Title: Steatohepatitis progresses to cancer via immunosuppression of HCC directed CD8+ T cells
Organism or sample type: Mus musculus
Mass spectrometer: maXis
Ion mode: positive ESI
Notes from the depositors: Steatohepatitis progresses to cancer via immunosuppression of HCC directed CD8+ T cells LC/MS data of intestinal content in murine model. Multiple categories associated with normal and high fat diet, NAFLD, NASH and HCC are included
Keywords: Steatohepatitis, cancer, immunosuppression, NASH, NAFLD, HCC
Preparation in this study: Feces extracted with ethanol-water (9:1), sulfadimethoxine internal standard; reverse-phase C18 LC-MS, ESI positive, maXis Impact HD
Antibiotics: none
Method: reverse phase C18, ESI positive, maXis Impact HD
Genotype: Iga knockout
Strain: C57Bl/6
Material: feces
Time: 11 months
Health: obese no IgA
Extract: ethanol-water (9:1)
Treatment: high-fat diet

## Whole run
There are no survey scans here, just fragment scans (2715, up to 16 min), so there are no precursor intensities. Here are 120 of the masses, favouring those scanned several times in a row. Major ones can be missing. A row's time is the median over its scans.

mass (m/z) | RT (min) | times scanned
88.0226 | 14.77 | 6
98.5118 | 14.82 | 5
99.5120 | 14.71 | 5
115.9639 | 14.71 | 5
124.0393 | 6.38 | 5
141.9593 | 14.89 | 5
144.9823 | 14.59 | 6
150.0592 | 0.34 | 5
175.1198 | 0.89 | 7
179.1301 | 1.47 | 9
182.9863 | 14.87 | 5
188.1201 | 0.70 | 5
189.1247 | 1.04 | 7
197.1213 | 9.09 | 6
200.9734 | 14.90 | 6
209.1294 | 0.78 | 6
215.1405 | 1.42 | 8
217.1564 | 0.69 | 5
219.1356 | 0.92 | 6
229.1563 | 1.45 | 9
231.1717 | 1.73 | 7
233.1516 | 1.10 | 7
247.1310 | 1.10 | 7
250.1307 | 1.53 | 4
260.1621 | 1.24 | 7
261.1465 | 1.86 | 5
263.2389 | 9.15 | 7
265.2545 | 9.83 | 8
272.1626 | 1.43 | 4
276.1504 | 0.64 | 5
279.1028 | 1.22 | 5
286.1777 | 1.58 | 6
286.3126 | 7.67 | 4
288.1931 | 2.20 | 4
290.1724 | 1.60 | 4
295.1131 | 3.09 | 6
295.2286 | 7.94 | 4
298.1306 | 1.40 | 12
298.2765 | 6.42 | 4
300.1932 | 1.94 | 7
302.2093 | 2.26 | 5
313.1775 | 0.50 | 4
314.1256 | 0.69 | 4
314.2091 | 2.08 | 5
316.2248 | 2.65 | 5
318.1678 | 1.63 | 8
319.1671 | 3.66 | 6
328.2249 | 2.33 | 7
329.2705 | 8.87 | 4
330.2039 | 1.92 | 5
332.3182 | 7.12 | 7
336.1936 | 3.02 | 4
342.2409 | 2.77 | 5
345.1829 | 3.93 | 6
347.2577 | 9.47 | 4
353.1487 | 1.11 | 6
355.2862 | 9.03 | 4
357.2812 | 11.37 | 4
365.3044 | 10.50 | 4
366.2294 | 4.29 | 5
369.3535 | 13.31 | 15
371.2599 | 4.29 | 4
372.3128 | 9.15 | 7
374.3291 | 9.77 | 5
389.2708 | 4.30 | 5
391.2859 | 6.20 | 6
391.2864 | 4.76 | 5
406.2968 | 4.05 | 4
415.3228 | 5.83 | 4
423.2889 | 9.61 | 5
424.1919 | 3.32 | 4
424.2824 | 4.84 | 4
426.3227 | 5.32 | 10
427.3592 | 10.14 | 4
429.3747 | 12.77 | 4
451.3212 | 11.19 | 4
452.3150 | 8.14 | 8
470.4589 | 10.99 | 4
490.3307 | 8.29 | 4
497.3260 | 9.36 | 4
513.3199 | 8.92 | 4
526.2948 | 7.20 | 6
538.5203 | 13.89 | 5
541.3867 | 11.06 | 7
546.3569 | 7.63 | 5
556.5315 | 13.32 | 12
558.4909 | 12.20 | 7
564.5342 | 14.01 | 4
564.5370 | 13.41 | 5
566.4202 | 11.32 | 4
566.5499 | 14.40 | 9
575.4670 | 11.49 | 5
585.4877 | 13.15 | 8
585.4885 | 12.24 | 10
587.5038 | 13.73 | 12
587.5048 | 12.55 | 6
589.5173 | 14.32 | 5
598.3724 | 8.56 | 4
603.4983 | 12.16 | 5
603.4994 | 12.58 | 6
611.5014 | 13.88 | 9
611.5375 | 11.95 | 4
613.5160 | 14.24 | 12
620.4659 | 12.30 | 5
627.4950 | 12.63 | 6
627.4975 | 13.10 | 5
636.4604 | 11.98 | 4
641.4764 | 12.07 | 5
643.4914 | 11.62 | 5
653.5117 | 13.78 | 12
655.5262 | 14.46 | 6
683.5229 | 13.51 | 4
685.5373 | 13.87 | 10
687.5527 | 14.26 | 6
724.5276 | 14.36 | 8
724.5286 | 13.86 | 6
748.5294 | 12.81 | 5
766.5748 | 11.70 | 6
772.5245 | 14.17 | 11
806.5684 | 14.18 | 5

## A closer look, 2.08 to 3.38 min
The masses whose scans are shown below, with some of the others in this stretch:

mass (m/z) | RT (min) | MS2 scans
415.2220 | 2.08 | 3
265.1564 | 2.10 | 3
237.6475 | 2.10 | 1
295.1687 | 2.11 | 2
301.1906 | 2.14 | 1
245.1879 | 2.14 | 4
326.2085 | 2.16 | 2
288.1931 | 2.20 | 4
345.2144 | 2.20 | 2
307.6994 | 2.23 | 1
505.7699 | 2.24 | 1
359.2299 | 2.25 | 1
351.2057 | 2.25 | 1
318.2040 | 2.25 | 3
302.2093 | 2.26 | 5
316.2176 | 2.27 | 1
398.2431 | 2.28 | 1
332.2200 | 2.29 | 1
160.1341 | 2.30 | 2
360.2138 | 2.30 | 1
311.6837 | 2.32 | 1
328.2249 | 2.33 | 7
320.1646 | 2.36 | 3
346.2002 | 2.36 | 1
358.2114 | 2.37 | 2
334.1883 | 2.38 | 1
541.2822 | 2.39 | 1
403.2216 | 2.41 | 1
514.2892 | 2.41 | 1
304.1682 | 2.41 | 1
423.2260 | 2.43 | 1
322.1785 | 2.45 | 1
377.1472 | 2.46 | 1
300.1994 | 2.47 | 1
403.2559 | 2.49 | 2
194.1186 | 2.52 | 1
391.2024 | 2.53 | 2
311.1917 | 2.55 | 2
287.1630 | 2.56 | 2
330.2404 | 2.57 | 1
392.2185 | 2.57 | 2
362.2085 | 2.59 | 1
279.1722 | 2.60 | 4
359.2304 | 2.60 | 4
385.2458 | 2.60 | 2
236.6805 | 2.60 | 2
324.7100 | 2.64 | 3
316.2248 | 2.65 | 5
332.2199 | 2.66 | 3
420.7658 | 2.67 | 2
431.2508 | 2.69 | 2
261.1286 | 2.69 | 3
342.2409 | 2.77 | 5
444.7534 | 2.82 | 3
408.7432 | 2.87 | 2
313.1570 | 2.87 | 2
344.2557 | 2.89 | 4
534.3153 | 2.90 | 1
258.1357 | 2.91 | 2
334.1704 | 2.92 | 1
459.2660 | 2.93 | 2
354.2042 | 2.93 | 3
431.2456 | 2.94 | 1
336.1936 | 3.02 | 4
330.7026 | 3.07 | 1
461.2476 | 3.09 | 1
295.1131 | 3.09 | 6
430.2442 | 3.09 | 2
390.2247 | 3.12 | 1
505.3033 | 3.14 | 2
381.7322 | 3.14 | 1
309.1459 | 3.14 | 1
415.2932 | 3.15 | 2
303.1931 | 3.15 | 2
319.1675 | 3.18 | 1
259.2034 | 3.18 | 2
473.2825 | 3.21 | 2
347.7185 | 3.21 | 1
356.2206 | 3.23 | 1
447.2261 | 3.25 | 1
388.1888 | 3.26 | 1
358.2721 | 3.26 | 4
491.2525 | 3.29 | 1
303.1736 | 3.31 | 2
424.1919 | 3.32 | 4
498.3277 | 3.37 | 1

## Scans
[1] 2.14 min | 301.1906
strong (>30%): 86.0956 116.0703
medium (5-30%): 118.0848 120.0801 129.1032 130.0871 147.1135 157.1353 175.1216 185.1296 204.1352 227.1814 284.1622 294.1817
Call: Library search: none. Tentative formulas, best first: C18H25N2O2+, score 0.67; C13H25N4O4+, score 0.31. Top candidate: [M+H]+ of C18H24N2O2. Under C18H25N2O2+: assigned product ions: 284.1622 C18H22NO2+, 227.1814 C17H23+, 185.1296 C9H17N2O2+, 175.1216 C11H15N2+, 147.1135 C6H15N2O2+, 130.0871 C6H12NO2+, 129.1032 C6H13N2O+, 120.0801 C8H10N+, 118.0848 C5H12NO2+, 116.0703 C5H10NO2+, 86.0956 C5H12N+. Mass differences fit NH3 to 284.1622.

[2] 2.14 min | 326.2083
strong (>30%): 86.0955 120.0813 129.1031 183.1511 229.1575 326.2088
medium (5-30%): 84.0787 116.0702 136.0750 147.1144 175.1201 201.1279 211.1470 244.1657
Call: Ion formula probably C16H28N3O4+.
Peak formulas, by exact mass:
  326.2088 C16H28N3O4+ precursor
  244.1657 C11H22N3O3+ (loss of C5H6O)
  201.1279 C14H17O+
  183.1511 C10H19N2O+
  147.1144 C6H15N2O2+
  136.0750 C8H10NO+
  129.1031 C6H13N2O+
  120.0813 C8H10N+
  116.0702 C5H10NO2+
  86.0955 C5H12N+

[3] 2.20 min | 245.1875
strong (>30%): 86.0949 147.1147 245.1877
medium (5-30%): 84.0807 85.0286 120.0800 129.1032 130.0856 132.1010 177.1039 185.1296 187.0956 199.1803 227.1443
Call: Ion C12H25N2O3+, likely [M+H]+ of C12H24N2O3; structure open.

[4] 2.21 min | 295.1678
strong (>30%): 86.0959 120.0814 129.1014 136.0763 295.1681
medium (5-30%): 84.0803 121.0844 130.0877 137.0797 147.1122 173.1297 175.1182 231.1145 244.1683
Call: [M+H]+ of C15H22N2O4; a weak lead is H-Tyr-Leu-OH, CC(C)CC(NC(=O)C(N)Cc1ccc(O)cc1)C(=O)O or something close to it. Class: Carboxylic acids and derivatives.
Peak formulas, by exact mass:
  295.1681 C15H23N2O4+ precursor
  231.1145 C13H15N2O2+
  173.1297 C8H17N2O2+
  147.1122 C6H15N2O2+
  136.0763 C8H10NO+
  130.0877 C6H12NO2+
  129.1014 C6H13N2O+
  120.0814 C8H10N+
  86.0959 C5H12N+
  84.0803 C5H10N+

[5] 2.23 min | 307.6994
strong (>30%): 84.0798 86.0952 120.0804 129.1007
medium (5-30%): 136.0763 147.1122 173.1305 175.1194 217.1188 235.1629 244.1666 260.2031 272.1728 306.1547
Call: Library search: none. Formula: undetermined. Small ions: 86.0952 C5H12N+, 84.0798 C5H10N+.

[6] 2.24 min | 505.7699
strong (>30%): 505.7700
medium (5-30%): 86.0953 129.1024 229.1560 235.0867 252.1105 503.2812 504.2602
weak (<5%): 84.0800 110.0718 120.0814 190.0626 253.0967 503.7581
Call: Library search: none. Formula: undetermined. Small ions: 120.0814 C8H10N+, 86.0953 C5H12N+, 84.0800 C5H10N+.

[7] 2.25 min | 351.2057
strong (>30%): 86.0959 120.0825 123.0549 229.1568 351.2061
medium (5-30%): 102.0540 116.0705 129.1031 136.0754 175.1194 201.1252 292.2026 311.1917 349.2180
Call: Ion C17H27N4O4+, likely [M+H]+ of C17H26N4O4; structure open. This scan alone may not settle the call.
Peak formulas, by exact mass:
  351.2061 C17H27N4O4+ precursor
  292.2026 C16H26N3O2+ (loss of CHNO2)
  201.1252 C9H17N2O3+
  175.1194 C6H15N4O2+
  136.0754 C8H10NO+
  129.1031 C6H13N2O+
  123.0549 C6H7N2O+
  116.0705 C5H10NO2+
  102.0540 C4H8NO2+
  86.0959 C5H12N+

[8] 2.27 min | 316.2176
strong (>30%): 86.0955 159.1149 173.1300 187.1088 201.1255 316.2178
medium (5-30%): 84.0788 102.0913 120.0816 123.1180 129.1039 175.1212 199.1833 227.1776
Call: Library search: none. Formula: undetermined. Small ions: 129.1039 C6H13N2O+, 123.1180 C9H15+, 86.0955 C5H12N+.

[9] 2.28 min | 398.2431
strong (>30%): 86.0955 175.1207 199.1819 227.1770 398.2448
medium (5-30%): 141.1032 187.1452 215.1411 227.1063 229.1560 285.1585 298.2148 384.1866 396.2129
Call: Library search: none. Formula: undetermined. Small ions: 86.0955 C5H12N+.

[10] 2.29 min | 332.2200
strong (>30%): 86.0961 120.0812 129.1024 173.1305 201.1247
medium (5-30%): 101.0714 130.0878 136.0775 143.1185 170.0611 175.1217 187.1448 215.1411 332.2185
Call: Ion C15H30N3O5+, likely [M+H]+ of C15H29N3O5; structure open. This scan alone may not settle the call.
Peak formulas, by exact mass:
  332.2185 C15H30N3O5+ precursor
  201.1247 C9H17N2O3+
  187.1448 C9H19N2O2+
  175.1217 C11H15N2+
  170.0611 C11H8NO+
  143.1185 C7H15N2O+
  130.0878 C6H12NO2+
  129.1024 C6H13N2O+
  120.0812 C8H10N+
  101.0714 C4H9N2O+
  86.0961 C5H12N+

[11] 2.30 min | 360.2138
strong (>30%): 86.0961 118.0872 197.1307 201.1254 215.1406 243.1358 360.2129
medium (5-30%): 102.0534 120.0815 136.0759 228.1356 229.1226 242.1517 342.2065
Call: Ion C16H30N3O6+, likely [M+H]+ of C16H29N3O6; structure open.
Peak formulas, by exact mass:
  243.1358 C11H19N2O4+
  229.1226 C15H17O2+
  228.1356 C10H18N3O3+
  215.1406 C10H19N2O3+
  201.1254 C9H17N2O3+
  197.1307 C15H17+
  136.0759 C8H10NO+
  120.0815 C8H10N+
  118.0872 C5H12NO2+
  102.0534 C4H8NO2+
  86.0961 C5H12N+

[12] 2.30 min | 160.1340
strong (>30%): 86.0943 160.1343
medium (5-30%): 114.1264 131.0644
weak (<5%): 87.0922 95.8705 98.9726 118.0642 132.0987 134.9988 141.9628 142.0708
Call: Composition C8H18NO2+; not identified further. This scan alone may not settle the call.

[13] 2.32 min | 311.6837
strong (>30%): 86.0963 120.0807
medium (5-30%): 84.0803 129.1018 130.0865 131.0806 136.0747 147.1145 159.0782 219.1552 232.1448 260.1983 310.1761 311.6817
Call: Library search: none. Formula: undetermined. Small ions: 86.0963 C5H12N+, 84.0803 C5H10N+.

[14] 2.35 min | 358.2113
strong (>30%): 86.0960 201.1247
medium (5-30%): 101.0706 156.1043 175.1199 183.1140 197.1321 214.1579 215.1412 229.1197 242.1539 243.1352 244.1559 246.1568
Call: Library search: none. Tentative formulas, best first: C20H28N3O3+, score 0.31; C18H29N3NaO3+, score 0.11. Small ions: 101.0706 C4H9N2O+, 86.0960 C5H12N+.

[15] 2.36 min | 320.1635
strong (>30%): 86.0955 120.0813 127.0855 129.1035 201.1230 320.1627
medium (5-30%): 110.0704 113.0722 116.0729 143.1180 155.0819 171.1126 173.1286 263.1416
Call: Ion C16H22N3O4+, likely [M+H]+ of C16H21N3O4; structure open. This scan alone may not settle the call.
Peak formulas, by exact mass:
  320.1627 C16H22N3O4+ precursor
  263.1416 C14H19N2O3+ (loss of C2H3NO)
  201.1230 C9H17N2O3+
  173.1286 C8H17N2O2+
  171.1126 C8H15N2O2+
  155.0819 C7H11N2O2+
  143.1180 C7H15N2O+
  129.1035 C6H13N2O+
  127.0855 C6H11N2O+
  120.0813 C8H10N+
  113.0722 C5H9N2O+
  110.0704 C5H8N3+
  86.0955 C5H12N+
Chance of each structure for C16H21N3O4 [M+H]+:
  Gly-Phe-Pro, NCC(=O)NC(Cc1ccccc1)C(=O)N1CCCC1C(=O)O (7%)
  Gly-Pro-Phe, NCC(=O)N1CCCC1C(=O)NC(Cc1ccccc1)C(=O)O (7%)
  something else (86%)

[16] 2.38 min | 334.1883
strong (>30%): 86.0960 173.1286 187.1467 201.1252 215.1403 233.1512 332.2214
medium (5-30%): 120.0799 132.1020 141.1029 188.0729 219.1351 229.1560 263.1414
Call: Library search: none. Formula: undetermined. Small ions: 86.0960 C5H12N+.

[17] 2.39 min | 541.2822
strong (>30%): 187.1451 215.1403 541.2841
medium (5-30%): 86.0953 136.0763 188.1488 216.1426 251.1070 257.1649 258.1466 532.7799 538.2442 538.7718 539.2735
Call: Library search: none. Formula: undetermined. Small ions: 86.0953 C5H12N+.

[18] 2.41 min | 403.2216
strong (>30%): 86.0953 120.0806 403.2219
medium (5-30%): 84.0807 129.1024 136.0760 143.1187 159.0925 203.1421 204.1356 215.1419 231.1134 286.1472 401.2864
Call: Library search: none. Formula: undetermined. Small ions: 86.0953 C5H12N+, 84.0807 C5H10N+.

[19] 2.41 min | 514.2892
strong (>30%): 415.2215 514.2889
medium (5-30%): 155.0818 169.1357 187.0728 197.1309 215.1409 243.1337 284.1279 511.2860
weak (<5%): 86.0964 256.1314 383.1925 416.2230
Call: Ion C23H40N5O8+, likely [M+H]+ of C23H39N5O8; structure open. This scan alone may not settle the call.
Peak formulas, by exact mass:
  514.2889 C23H40N5O8+ precursor
  383.1925 C17H27N4O6+
  243.1337 C11H19N2O4+
  215.1409 C10H19N2O3+
  197.1309 C15H17+
  187.0728 C7H11N2O4+
  155.0818 C7H11N2O2+
  86.0964 C5H12N+

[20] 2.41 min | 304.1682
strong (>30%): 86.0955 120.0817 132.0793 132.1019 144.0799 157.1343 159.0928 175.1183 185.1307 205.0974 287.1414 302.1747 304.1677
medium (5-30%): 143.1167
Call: Ion C16H22N3O3+, likely [M+H]+ of C16H21N3O3; structure open. Class: Carboxylic acids and derivatives.
Peak formulas, by exact mass:
  304.1677 C16H22N3O3+ precursor
  287.1414 C16H19N2O3+ (loss of NH3)
  205.0974 C11H13N2O2+ (loss of C5H9NO)
  159.0928 C10H11N2+
  157.1343 C8H17N2O+
  144.0799 C10H10N+
  143.1167 C7H15N2O+
  132.1019 C6H14NO2+
  132.0793 C9H10N+
  120.0817 C8H10N+
  86.0955 C5H12N+
Chance of each structure for C16H21N3O3 [M+H]+:
  tryptophylvaline, CC(C)C(NC(=O)C(N)Cc1c[nH]c2ccccc12)C(=O)O (11%)
  Val-trp, CC(C)C(N)C(=O)NC(Cc1c[nH]c2ccccc12)C(=O)O (10%)
  something else (79%)

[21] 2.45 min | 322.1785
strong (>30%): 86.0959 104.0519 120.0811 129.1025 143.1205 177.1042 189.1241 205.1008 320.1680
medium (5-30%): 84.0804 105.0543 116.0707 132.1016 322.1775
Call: [M+H]+ of C16H23N3O4; a weak lead is Gly-Phe-Val, CC(C)C(NC(=O)C(Cc1ccccc1)NC(=O)CN)C(=O)O or something close to it.
Peak formulas, by exact mass:
  322.1775 C16H24N3O4+ precursor
  189.1241 C8H17N2O3+
  132.1016 C6H14NO2+
  129.1025 C6H13N2O+
  120.0811 C8H10N+
  116.0707 C5H10NO2+
  105.0543 C4H9O3+
  86.0959 C5H12N+
  84.0804 C5H10N+

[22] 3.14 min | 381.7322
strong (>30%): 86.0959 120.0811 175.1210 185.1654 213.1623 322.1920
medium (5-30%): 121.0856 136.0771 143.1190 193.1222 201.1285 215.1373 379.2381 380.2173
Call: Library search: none. Formula: undetermined. Small ions: 143.1190 C7H15N2O+, 120.0811 C8H10N+, 86.0959 C5H12N+.

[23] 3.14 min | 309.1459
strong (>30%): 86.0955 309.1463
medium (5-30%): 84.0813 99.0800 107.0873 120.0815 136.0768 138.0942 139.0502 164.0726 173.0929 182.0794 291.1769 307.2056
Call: Ion formula probably C15H21N2O5+. This scan alone may not settle the call.

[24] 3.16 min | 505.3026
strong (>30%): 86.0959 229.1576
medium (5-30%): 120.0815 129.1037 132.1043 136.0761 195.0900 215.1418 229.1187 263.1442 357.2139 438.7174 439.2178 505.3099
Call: Ion C26H41N4O6+, likely [M+H]+ of C26H40N4O6; structure open.
Peak formulas, by exact mass:
  357.2139 C16H29N4O5+
  263.1442 C19H19O+
  229.1576 C16H21O+
  229.1187 C10H17N2O4+
  195.0900 C13H11N2+
  136.0761 C8H10NO+
  129.1037 C6H13N2O+
  120.0815 C8H10N+
  86.0959 C5H12N+

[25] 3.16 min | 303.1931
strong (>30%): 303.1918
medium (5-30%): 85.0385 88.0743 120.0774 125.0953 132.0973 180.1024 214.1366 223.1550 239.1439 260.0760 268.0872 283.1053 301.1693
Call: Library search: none. Formula: undetermined. Small ions: 88.0743 C4H10NO+, 85.0385 C3H5N2O+.

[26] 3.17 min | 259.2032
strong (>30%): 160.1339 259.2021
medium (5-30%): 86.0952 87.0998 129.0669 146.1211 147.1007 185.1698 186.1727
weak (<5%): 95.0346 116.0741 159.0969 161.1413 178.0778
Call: Ion C13H27N2O3+, likely [M+H]+ of C13H26N2O3; structure open. This scan alone may not settle the call.
Peak formulas, by exact mass:
  259.2021 C13H27N2O3+ precursor
  160.1339 C8H18NO2+ (loss of C5H9NO)
  147.1007 C7H15O3+
  129.0669 C5H9N2O2+
  86.0952 C5H12N+
Chance of each structure for C13H26N2O3 [M+H]+:
  Leu-leu-ome, COC(=O)C(CC(C)C)NC(=O)C(N)CC(C)C (12%)
  CCC(C)C(NC(=O)C(N)CC(C)C)C(=O)OC (in silico) (3%)
  something else (85%)

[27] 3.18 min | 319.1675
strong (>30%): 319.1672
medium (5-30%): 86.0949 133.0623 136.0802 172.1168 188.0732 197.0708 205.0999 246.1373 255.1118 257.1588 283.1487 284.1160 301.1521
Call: Ion formula probably C17H23N2O4+. This scan alone may not settle the call.

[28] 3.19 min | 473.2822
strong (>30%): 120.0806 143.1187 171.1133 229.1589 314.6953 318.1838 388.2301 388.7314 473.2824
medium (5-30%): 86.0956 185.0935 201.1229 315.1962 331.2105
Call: Ion formula probably C22H41N4O5S+. The call may need more than this one scan.
Peak formulas, by exact mass:
  473.2824 C22H41N4O5S+ precursor
  318.1838 C14H28N3O3S+
  229.1589 C16H21O+
  201.1229 C9H17N2O3+
  185.0935 C8H13N2O3+
  171.1133 C8H15N2O2+
  143.1187 C7H15N2O+
  120.0806 C8H10N+
  86.0956 C5H12N+

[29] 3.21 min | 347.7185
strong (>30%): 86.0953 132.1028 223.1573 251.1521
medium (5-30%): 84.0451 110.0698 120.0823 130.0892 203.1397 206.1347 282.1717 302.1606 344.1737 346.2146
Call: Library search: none. Formula: undetermined. Small ions: 86.0953 C5H12N+, 84.0451 C4H6NO+.

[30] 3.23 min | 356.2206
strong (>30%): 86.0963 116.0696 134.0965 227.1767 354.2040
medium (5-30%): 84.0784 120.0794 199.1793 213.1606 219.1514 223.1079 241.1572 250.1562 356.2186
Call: Ion C17H30N3O5+, likely [M+H]+ of C17H29N3O5; structure open. This scan alone may not settle the call.
Peak formulas, by exact mass:
  356.2186 C17H30N3O5+ precursor
  250.1562 C13H20N3O2+
  227.1767 C12H23N2O2+
  223.1079 C11H15N2O3+
  219.1514 C13H19N2O+
  213.1606 C11H21N2O2+
  199.1793 C11H23N2O+
  134.0965 C9H12N+
  120.0794 C8H10N+
  116.0696 C5H10NO2+
  86.0963 C5H12N+

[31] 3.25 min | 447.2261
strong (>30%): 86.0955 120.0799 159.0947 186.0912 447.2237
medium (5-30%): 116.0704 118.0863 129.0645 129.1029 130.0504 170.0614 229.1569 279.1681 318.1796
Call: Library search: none. Formula: undetermined. Mass differences fit C5H7NO3 to 318.1796. Small ions: 118.0863 C5H12NO2+, 116.0704 C5H10NO2+, 86.0955 C5H12N+.

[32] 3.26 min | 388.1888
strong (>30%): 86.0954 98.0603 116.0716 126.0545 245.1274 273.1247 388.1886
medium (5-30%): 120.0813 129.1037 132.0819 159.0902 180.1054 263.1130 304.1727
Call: Ion C20H26N3O5+, likely [M+H]+ of C20H25N3O5; structure open. Class: Carboxylic acids and derivatives.
Peak formulas, by exact mass:
  388.1886 C20H26N3O5+ precursor
  273.1247 C15H17N2O3+
  245.1274 C14H17N2O2+
  159.0902 C10H11N2+
  132.0819 C9H10N+
  129.1037 C6H13N2O+
  126.0545 C6H8NO2+
  120.0813 C8H10N+
  116.0716 C5H10NO2+
  98.0603 C5H8NO+
  86.0954 C5H12N+
Chance of each structure for C20H25N3O5 [M+H]+:
  O=CN1CCCC1C(=O)NC(Cc1ccccc1)C(=O)N1CCCC1C(=O)O (in silico) (20%)
  something else (80%)

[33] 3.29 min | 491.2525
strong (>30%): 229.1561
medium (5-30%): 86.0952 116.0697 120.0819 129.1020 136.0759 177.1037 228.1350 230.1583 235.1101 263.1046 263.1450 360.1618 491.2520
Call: Ion C24H35N4O7+, likely [M+H]+ of C24H34N4O7; structure open.
Peak formulas, by exact mass:
  491.2520 C24H35N4O7+ precursor
  360.1618 C23H22NO3+
  263.1450 C19H19O+
  229.1561 C11H21N2O3+
  228.1350 C10H18N3O3+
  177.1037 C10H13N2O+
  136.0759 C8H10NO+
  129.1020 C6H13N2O+
  120.0819 C8H10N+
  116.0697 C5H10NO2+
  86.0952 C5H12N+

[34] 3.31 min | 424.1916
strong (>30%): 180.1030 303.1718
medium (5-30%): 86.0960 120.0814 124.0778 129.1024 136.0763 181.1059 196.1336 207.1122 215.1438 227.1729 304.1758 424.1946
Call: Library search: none. Formula: undetermined. Small ions: 120.0814 C8H10N+, 86.0960 C5H12N+.

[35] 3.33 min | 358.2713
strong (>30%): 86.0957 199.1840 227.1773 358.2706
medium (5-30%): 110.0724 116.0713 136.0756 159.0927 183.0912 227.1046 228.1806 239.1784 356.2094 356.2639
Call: Ion C18H36N3O4+, likely [M+H]+ of C18H35N3O4; structure open. This scan alone may not settle the call.
Peak formulas, by exact mass:
  358.2706 C18H36N3O4+ precursor
  227.1773 C12H23N2O2+
  183.0912 C12H11N2+
  159.0927 C10H11N2+
  136.0756 C8H10NO+
  116.0713 C5H10NO2+
  86.0957 C5H12N+

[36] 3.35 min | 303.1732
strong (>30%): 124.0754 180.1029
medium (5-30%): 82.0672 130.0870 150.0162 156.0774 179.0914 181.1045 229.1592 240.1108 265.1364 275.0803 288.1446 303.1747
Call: Ion C17H23N2O3+, likely [M+H]+ of C17H22N2O3; structure open. This scan alone may not settle the call.
Peak formulas, by exact mass:
  229.1592 C16H21O+ (loss of CH2N2O2)
  180.1029 C10H14NO2+
  130.0870 C6H12NO2+
  124.0754 C7H10NO+

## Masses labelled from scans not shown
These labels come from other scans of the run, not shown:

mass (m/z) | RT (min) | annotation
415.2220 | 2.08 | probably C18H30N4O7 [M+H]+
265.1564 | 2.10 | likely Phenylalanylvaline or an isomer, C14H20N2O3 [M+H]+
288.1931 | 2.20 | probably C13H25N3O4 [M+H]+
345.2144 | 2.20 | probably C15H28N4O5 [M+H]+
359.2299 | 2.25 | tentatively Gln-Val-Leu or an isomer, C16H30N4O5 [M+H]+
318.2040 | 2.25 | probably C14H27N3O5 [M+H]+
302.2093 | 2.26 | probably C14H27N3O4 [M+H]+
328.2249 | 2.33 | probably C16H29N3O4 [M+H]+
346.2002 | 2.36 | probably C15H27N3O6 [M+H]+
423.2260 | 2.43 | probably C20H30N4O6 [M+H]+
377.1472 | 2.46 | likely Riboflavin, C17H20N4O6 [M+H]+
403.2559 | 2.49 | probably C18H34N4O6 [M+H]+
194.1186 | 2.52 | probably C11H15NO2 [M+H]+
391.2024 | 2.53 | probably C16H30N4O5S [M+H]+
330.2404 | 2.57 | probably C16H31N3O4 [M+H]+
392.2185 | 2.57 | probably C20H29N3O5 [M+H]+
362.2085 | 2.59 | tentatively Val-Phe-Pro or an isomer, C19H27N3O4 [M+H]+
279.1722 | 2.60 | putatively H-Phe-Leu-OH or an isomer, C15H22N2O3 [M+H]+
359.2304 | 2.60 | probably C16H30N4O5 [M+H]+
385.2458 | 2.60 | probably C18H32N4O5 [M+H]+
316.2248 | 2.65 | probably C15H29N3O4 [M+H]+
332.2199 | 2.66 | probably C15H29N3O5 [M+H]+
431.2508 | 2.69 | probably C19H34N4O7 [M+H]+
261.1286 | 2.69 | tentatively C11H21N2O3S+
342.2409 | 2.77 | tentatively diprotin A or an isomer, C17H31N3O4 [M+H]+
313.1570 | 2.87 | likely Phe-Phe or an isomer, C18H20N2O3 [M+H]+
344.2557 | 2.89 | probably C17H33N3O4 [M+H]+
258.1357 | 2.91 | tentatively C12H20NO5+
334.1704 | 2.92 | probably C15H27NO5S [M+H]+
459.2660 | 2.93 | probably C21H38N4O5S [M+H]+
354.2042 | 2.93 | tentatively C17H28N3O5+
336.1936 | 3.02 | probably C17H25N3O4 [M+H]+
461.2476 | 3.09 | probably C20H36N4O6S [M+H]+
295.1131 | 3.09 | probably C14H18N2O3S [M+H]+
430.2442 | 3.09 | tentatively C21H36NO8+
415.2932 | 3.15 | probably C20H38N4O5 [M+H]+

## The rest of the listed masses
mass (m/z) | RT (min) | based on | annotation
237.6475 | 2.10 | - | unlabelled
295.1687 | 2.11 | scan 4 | tentatively H-Tyr-Leu-OH or an isomer, C15H22N2O4 [M+H]+
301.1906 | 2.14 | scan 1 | unlabelled
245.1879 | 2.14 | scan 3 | probably C12H24N2O3 [M+H]+
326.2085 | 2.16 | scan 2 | tentatively C16H28N3O4+
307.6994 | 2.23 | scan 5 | unlabelled
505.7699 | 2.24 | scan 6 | unlabelled
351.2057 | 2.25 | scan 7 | probably C17H26N4O4 [M+H]+
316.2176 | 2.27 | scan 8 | unlabelled
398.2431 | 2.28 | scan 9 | unlabelled
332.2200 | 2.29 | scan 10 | probably C15H29N3O5 [M+H]+
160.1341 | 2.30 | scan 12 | probably C8H18NO2+
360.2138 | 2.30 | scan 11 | probably C16H29N3O6 [M+H]+
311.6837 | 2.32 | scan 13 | unlabelled
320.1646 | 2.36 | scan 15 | probably C16H21N3O4 [M+H]+
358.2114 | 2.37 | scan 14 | unlabelled
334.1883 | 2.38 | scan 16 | unlabelled
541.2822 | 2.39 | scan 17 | unlabelled
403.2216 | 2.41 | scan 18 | unlabelled
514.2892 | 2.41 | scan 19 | probably C23H39N5O8 [M+H]+
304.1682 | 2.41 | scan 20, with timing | probably [M+H-H2O]+ of the molecule that gives 322.1785 (tentatively Gly-Phe-Val or an isomer)
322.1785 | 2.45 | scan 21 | tentatively Gly-Phe-Val or an isomer, C16H23N3O4 [M+H]+
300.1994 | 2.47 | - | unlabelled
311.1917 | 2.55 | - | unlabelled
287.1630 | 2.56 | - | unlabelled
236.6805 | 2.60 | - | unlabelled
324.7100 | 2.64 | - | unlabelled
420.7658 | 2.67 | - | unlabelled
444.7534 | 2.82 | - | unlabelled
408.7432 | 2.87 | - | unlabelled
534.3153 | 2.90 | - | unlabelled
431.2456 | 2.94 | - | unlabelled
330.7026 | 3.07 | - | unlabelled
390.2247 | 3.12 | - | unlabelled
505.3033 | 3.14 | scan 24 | probably C26H40N4O6 [M+H]+
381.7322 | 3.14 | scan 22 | unlabelled
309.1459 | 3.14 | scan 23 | tentatively C15H21N2O5+
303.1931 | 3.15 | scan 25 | unlabelled
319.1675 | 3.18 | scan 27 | tentatively C17H23N2O4+
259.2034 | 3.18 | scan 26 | probably C13H26N2O3 [M+H]+
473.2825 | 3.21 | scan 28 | tentatively C22H41N4O5S+
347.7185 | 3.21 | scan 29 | unlabelled
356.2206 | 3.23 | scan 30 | probably C17H29N3O5 [M+H]+
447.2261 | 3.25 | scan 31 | unlabelled
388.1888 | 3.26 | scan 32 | probably C20H25N3O5 [M+H]+
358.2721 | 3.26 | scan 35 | probably C18H35N3O4 [M+H]+
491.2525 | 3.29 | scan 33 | probably C24H34N4O7 [M+H]+
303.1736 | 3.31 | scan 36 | probably C17H22N2O3 [M+H]+
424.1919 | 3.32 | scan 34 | unlabelled
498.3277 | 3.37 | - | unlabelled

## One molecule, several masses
- At 2.45 min, 2 masses probably come from one molecule, tentatively Gly-Phe-Val or an isomer (C16H23N3O4): 322.1785 [M+H]+ and 304.1682 [M+H-H2O]+.